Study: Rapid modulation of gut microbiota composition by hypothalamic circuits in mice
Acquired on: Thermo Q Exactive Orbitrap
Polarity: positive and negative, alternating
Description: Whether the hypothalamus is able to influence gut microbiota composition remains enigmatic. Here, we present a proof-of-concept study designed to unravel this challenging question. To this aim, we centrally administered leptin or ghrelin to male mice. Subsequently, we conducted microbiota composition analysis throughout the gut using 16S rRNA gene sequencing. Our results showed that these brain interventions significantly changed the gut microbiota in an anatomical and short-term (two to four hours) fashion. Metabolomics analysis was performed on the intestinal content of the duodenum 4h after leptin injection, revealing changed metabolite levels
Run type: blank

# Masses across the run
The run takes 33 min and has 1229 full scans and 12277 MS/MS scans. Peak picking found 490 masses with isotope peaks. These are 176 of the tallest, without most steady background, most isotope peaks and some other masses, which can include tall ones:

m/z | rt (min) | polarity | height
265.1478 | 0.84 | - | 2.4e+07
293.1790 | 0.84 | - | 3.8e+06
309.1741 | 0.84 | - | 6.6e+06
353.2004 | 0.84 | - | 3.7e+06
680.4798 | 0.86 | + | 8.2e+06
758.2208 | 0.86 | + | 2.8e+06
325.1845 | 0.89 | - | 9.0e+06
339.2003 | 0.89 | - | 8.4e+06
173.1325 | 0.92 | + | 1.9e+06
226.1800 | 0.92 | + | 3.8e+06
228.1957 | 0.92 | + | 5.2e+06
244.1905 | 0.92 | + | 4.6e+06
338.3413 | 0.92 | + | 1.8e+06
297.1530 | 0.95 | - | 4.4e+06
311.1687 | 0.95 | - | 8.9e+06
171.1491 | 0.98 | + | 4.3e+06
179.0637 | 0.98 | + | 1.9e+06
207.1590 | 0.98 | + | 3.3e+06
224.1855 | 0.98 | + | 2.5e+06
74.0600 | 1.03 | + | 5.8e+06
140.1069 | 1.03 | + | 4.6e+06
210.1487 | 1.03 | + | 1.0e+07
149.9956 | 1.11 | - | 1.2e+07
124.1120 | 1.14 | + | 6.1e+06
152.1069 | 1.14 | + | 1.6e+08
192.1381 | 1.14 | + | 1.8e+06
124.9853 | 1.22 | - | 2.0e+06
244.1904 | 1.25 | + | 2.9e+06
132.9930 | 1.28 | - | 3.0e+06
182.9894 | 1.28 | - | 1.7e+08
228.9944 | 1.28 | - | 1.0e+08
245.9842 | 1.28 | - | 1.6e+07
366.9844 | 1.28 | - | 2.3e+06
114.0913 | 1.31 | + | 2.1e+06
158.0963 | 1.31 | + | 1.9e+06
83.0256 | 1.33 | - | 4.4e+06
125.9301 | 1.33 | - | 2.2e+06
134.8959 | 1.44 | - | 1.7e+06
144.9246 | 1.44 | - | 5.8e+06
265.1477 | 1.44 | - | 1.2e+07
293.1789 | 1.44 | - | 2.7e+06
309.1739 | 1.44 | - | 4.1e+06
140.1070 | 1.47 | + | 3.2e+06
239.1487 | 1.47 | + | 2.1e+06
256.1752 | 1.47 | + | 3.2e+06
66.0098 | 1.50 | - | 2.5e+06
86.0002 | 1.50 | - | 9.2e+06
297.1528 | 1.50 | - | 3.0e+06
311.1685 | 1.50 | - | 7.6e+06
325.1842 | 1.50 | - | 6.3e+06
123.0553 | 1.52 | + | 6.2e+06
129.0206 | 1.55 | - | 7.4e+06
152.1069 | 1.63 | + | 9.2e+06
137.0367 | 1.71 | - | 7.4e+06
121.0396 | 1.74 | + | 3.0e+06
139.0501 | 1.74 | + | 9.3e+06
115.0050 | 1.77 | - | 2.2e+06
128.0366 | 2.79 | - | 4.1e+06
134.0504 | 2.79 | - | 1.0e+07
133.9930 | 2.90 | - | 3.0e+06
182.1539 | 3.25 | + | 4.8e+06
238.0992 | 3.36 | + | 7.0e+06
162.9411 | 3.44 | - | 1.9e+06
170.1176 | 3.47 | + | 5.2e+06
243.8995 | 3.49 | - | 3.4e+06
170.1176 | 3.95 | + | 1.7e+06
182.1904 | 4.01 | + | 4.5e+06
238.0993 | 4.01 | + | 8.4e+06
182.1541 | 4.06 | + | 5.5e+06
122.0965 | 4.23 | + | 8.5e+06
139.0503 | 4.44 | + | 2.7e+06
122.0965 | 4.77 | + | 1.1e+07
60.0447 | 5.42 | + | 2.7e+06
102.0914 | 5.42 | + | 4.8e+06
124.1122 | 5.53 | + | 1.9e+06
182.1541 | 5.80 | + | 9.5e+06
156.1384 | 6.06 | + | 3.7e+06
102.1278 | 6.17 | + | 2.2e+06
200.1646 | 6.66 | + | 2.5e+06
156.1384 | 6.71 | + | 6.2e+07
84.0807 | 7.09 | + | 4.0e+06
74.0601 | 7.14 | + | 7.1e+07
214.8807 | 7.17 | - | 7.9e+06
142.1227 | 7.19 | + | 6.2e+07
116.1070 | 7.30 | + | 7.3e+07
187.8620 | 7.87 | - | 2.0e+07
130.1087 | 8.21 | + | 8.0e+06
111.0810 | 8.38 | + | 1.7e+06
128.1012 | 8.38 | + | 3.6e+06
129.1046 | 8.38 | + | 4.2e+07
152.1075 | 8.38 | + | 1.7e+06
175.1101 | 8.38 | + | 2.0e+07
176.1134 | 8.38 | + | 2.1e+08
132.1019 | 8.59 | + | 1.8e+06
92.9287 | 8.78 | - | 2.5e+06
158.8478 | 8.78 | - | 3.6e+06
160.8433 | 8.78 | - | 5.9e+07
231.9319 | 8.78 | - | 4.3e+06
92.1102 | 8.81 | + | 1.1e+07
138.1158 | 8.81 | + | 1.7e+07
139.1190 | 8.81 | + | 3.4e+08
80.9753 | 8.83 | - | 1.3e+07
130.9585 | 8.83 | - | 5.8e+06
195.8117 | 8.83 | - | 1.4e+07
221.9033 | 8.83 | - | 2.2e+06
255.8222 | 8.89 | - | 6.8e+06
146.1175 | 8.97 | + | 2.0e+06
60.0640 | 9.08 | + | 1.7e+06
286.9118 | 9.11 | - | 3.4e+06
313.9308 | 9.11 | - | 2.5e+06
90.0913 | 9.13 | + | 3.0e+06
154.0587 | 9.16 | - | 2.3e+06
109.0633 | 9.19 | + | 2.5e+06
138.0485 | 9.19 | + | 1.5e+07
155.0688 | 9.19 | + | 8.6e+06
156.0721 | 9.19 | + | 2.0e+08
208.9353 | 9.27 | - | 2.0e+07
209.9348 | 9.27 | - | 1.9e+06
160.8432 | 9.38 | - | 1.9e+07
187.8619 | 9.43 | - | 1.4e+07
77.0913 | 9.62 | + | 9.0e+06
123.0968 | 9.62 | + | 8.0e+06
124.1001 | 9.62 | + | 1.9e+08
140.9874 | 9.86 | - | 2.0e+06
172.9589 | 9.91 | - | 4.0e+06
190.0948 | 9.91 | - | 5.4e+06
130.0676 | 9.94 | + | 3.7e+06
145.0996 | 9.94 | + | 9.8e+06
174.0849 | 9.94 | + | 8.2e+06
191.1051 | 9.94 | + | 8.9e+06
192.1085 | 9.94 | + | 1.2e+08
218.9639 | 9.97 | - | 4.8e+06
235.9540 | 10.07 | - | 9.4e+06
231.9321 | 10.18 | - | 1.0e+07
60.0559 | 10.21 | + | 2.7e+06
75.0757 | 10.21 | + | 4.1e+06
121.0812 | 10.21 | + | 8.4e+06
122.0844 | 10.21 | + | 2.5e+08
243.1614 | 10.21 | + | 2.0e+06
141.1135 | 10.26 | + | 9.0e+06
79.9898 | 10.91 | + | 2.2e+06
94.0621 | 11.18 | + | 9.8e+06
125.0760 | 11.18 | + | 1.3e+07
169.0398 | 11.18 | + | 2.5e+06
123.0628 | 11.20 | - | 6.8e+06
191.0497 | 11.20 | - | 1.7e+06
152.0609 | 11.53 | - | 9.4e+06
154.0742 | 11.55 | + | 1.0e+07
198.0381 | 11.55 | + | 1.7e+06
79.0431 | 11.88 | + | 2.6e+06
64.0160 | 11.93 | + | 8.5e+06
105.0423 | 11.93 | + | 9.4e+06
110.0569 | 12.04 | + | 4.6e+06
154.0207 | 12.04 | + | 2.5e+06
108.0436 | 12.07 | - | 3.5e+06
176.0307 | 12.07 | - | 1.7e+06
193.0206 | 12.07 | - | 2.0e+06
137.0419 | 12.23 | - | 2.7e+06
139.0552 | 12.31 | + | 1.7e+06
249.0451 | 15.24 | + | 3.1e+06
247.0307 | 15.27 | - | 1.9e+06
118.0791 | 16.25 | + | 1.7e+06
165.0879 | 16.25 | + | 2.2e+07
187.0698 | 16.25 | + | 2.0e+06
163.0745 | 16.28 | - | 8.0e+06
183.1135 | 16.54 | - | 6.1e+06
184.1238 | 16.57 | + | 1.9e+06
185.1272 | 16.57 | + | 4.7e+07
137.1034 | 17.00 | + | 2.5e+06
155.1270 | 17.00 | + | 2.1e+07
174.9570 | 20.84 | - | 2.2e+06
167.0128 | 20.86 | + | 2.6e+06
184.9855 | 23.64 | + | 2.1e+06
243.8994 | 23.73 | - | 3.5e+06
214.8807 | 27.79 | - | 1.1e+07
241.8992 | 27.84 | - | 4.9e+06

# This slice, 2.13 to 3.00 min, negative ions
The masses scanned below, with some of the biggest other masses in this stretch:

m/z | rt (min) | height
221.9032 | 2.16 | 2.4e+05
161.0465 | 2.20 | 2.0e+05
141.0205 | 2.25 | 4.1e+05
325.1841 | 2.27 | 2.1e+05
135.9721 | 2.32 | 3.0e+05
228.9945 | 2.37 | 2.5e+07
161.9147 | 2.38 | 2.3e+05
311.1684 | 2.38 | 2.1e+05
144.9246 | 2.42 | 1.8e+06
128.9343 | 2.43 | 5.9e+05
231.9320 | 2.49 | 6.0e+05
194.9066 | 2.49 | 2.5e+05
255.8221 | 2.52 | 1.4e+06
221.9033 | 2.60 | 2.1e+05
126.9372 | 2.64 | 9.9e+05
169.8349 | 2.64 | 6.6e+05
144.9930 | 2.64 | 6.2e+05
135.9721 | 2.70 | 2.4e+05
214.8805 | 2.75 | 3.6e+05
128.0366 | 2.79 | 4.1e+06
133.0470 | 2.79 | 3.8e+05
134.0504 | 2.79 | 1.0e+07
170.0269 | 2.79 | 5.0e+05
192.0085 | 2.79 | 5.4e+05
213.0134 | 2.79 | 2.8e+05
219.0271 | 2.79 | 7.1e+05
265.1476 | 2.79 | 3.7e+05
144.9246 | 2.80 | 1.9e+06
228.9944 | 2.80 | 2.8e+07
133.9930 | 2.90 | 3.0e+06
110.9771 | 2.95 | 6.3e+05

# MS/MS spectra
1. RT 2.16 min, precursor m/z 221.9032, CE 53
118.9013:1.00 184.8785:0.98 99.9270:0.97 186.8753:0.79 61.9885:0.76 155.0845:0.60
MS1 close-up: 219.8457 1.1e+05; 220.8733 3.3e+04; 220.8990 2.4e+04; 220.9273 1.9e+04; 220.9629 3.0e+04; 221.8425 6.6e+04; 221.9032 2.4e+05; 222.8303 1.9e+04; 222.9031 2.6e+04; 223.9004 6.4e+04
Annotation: Likely inorganic or metal-containing ion. (p = 0.80)

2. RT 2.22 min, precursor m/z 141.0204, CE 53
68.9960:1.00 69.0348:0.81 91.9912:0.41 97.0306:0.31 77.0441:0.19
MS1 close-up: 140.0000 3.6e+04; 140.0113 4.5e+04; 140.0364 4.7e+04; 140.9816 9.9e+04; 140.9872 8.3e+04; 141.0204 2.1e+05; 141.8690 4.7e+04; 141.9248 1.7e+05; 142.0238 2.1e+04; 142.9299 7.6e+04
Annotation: Neutral losses: CO2 to 97.0306.

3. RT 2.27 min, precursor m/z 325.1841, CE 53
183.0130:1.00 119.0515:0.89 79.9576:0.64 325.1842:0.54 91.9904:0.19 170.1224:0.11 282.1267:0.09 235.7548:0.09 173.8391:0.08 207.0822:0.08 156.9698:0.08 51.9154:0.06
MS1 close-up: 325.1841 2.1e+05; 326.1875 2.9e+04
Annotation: C18H29O3S-; most likely C18H30O3S as [M-H]-. No structure assigned. A better scan would help confirm this. (p = 0.92).
Chance of each structure for C18H30O3S [M-H]-: 4-dodecan-3-ylbenzenesulfonic acid, CCCCCCCCCC(CC)c1ccc(S(=O)(=O)O)cc1 (12%); 2-dodecan-3-ylbenzenesulfonic acid, CCCCCCCCCC(CC)c1ccccc1S(=O)(=O)O (5%); 4-dodecan-2-ylbenzenesulfonic acid, CCCCCCCCCCC(C)c1ccc(S(=O)(=O)O)cc1 (4%); something else (79%)
Assigned peaks: 183.0130: C8H7O3S-; 325.1842: C18H29O3S- precursor

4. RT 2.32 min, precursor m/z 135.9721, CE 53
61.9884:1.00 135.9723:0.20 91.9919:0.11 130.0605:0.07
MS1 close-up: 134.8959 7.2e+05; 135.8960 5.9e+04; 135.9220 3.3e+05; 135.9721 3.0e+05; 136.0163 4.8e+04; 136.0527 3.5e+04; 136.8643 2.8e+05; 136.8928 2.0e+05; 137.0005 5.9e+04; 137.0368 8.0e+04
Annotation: Likely inorganic or metal-containing ion. A better scan would help confirm this. (p = 0.78) The spectrum may be mixed.

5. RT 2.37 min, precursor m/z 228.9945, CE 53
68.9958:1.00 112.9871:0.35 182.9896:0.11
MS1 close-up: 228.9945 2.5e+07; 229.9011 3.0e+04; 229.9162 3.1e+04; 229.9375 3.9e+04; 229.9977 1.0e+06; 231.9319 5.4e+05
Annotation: The ion is C4H3F6O4-. (p = 0.99).
Assigned peaks: 68.9958: CF3-; 182.9896: C3HF6O2- loss of CH2O2

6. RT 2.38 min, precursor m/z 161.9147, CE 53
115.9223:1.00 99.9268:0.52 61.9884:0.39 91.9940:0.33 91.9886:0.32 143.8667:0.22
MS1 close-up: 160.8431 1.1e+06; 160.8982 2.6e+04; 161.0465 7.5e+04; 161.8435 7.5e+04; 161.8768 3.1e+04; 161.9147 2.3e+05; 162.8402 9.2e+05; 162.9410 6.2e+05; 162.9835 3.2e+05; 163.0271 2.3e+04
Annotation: Likely inorganic or metal-containing ion. (p = 0.80)

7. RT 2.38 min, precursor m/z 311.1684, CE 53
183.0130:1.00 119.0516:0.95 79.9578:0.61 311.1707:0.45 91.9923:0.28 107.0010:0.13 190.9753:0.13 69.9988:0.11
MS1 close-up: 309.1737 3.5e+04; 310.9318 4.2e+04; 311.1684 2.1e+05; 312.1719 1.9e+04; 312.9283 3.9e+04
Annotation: Tentative composition C17H27O3S-. A better scan would help confirm this. (p = 0.72).
Chance of each structure for C17H28O3S [M-H]-: 4-undecylbenzenesulfonic acid, CCCCCCCCCCCc1ccc(S(=O)(=O)O)cc1 (8%); C11-LAS, CCCCCCC(CCCC)c1ccc(S(=O)(=O)O)cc1 (3%); 4-undecan-3-ylbenzenesulfonic acid, CCCCCCCCC(CC)c1ccc(S(=O)(=O)O)cc1 (3%); 4-undecan-6-ylbenzenesulfonic acid, CCCCCC(CCCCC)c1ccc(S(=O)(=O)O)cc1 (3%); something else (83%)
Assigned peaks: 183.0130: C8H7O3S-; 311.1707: C17H27O3S- precursor

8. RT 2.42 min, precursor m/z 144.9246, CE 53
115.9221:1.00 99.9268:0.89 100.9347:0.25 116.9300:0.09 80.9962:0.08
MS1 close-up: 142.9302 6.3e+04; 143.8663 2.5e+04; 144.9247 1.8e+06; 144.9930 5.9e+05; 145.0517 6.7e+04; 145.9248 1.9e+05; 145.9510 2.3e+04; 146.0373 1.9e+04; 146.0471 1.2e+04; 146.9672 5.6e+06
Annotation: Likely inorganic or metal-containing ion. (p = 0.80)

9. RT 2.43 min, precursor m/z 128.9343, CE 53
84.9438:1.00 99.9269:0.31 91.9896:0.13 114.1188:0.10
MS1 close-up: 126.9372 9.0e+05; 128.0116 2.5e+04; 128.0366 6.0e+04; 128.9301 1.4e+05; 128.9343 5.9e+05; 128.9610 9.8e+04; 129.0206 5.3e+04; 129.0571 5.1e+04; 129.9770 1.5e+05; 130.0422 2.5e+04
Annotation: Likely inorganic or metal-containing ion. A better scan would help confirm this. (p = 0.78)

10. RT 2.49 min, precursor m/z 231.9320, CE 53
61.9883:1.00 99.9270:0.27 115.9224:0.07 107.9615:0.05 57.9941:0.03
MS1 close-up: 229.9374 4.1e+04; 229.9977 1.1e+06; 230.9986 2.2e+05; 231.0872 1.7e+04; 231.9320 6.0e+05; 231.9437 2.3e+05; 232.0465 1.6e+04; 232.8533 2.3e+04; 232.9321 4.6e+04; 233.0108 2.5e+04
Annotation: Likely inorganic or metal-containing ion. A better scan would help confirm this. (p = 0.78)

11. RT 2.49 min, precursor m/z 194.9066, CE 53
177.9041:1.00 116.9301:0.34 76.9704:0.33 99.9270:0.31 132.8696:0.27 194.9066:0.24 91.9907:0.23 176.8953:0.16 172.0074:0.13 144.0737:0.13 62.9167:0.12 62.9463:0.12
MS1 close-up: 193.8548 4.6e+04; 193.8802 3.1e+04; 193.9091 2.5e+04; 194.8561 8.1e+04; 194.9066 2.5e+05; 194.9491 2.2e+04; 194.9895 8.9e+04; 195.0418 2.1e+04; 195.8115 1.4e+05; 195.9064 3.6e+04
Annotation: Likely inorganic or metal-containing ion. (p = 0.80)

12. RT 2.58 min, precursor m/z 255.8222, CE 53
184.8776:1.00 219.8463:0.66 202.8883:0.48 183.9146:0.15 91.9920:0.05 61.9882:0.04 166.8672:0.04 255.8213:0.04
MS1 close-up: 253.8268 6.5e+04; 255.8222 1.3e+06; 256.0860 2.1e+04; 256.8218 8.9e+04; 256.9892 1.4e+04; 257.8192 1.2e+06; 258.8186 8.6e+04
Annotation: Likely inorganic or metal-containing ion. (p = 0.80)

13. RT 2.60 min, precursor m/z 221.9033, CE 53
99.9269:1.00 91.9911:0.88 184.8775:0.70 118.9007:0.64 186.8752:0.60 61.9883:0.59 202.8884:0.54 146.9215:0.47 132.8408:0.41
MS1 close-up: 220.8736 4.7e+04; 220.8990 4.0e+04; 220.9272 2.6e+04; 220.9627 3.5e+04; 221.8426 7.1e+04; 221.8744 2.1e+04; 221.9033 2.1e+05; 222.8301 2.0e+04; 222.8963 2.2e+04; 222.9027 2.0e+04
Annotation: Likely inorganic or metal-containing ion. (p = 0.65)

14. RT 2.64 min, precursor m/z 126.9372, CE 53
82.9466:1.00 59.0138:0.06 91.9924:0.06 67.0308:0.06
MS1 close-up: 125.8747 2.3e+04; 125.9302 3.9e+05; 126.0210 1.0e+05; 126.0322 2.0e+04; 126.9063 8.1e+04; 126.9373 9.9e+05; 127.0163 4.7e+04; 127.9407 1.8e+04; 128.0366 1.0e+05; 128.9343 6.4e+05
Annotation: Likely inorganic or metal-containing ion. A better scan would help confirm this. (p = 0.78)

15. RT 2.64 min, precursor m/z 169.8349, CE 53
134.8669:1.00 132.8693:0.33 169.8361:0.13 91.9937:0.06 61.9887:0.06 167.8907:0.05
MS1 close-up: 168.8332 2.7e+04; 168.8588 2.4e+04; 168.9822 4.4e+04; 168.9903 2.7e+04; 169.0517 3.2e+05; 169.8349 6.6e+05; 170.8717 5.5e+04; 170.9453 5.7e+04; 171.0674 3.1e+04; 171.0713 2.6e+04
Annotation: Likely inorganic or metal-containing ion. (p = 0.80)

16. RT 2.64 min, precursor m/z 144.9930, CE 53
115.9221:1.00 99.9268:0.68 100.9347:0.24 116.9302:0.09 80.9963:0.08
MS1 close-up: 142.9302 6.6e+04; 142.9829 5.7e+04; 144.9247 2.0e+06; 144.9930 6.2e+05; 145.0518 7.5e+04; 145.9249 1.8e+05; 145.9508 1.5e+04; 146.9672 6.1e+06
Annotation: Likely inorganic or metal-containing ion. (p = 0.80) The spectrum may be mixed.

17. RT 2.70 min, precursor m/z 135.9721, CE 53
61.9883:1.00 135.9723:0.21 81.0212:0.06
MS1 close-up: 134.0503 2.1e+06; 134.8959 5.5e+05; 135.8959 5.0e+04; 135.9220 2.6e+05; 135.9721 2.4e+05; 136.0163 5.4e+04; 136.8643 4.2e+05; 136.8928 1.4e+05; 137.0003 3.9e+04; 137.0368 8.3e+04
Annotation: Likely inorganic or metal-containing ion. A better scan would help confirm this. (p = 0.78) The spectrum may be mixed.

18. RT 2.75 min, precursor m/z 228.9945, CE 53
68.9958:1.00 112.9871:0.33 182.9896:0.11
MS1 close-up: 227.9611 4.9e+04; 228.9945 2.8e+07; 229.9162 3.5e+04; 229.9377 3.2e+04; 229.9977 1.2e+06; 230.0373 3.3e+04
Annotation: The ion is C4H3F6O4-. (p = 0.99). Class: Organooxygen compounds.
Assigned peaks: 68.9958: CF3-; 182.9896: C3HF6O2- loss of CH2O2

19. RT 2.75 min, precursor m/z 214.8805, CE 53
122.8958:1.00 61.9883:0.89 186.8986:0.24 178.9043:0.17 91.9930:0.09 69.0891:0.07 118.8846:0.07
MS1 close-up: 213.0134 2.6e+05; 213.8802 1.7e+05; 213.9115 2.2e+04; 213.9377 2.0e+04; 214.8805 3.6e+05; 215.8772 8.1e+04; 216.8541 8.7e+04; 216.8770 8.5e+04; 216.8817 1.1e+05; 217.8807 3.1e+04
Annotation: Likely inorganic or metal-containing ion. (p = 0.80)

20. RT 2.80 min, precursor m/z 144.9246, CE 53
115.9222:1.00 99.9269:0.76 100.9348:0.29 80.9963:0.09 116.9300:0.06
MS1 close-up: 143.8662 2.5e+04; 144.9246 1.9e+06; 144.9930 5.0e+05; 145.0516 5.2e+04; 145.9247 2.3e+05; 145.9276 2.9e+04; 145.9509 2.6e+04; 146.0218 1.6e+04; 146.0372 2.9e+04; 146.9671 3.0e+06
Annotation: Likely inorganic or metal-containing ion. (p = 0.80)

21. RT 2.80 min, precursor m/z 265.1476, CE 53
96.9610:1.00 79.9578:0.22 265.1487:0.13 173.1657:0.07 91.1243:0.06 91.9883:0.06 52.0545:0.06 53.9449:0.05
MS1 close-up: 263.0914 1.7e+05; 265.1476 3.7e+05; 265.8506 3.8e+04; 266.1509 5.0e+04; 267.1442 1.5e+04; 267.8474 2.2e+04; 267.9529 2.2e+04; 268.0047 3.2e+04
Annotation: C12H25O4S-; most likely C12H26O4S as [M-H]-. No structure assigned. (p = 0.82). Class: Organic sulfuric acids and derivatives.
Chance of each structure for C12H26O4S [M-H]-: Dodecyl sulfate, CCCCCCCCCCCCOS(=O)(=O)O (28%); 7-methylundecyl hydrogen sulfate, CCCCC(C)CCCCCCOS(=O)(=O)O (8%); 10-methylundecyl hydrogen sulfate, CC(C)CCCCCCCCCOS(=O)(=O)O (6%); 5-methylundecyl hydrogen sulfate, CCCCCCC(C)CCCCOS(=O)(=O)O (6%); 2-methylundecyl hydrogen sulfate, CCCCCCCCCC(C)COS(=O)(=O)O (5%); something else (47%)
Assigned peaks: 96.9610: HO4S-; 265.1487: C12H25O4S- precursor

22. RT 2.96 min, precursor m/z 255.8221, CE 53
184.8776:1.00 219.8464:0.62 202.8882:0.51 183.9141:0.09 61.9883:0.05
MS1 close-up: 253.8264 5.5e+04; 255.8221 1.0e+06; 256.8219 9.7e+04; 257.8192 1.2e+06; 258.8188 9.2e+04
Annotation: Likely inorganic or metal-containing ion. (p = 0.80)

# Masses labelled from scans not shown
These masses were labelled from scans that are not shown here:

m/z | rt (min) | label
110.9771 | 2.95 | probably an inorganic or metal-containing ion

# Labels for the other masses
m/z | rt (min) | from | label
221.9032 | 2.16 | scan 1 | probably an inorganic or metal-containing ion
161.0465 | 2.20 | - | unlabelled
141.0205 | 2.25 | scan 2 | unlabelled
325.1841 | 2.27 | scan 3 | probably C18H30O3S [M-H]-
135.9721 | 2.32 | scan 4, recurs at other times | probably an inorganic or metal-containing ion (perhaps background, or a peak's tail)
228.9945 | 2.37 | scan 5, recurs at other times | C4H3F6O4- (perhaps background, or a peak's tail)
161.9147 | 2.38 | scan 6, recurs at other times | probably an inorganic or metal-containing ion (perhaps background, or a peak's tail)
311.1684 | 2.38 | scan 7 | tentatively C17H27O3S-
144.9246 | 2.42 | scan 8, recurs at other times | probably an inorganic or metal-containing ion (perhaps background, or a peak's tail)
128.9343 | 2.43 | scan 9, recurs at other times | probably an inorganic or metal-containing ion (perhaps background, or a peak's tail)
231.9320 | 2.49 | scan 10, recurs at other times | probably an inorganic or metal-containing ion (perhaps background, or a peak's tail)
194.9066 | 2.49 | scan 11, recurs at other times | probably an inorganic or metal-containing ion (perhaps background, or a peak's tail)
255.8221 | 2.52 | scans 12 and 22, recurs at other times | probably an inorganic or metal-containing ion (perhaps background, or a peak's tail)
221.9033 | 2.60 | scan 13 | probably an inorganic or metal-containing ion
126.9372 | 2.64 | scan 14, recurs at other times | probably an inorganic or metal-containing ion (perhaps background, or a peak's tail)
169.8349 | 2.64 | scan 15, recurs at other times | probably an inorganic or metal-containing ion (perhaps background, or a peak's tail)
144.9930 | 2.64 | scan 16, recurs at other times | probably an inorganic or metal-containing ion (perhaps background, or a peak's tail)
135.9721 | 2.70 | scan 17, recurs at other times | probably an inorganic or metal-containing ion (perhaps background, or a peak's tail)
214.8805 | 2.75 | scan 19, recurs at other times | probably an inorganic or metal-containing ion (perhaps background, or a peak's tail)
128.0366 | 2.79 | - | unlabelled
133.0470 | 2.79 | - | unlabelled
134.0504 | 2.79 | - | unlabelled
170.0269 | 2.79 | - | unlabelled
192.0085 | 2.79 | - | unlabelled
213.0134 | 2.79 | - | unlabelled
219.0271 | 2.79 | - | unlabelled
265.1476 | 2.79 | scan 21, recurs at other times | probably C12H26O4S [M-H]- (perhaps background, or a peak's tail)
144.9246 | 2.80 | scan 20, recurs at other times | probably an inorganic or metal-containing ion (perhaps background, or a peak's tail)
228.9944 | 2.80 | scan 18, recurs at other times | C4H3F6O4- (perhaps background, or a peak's tail)
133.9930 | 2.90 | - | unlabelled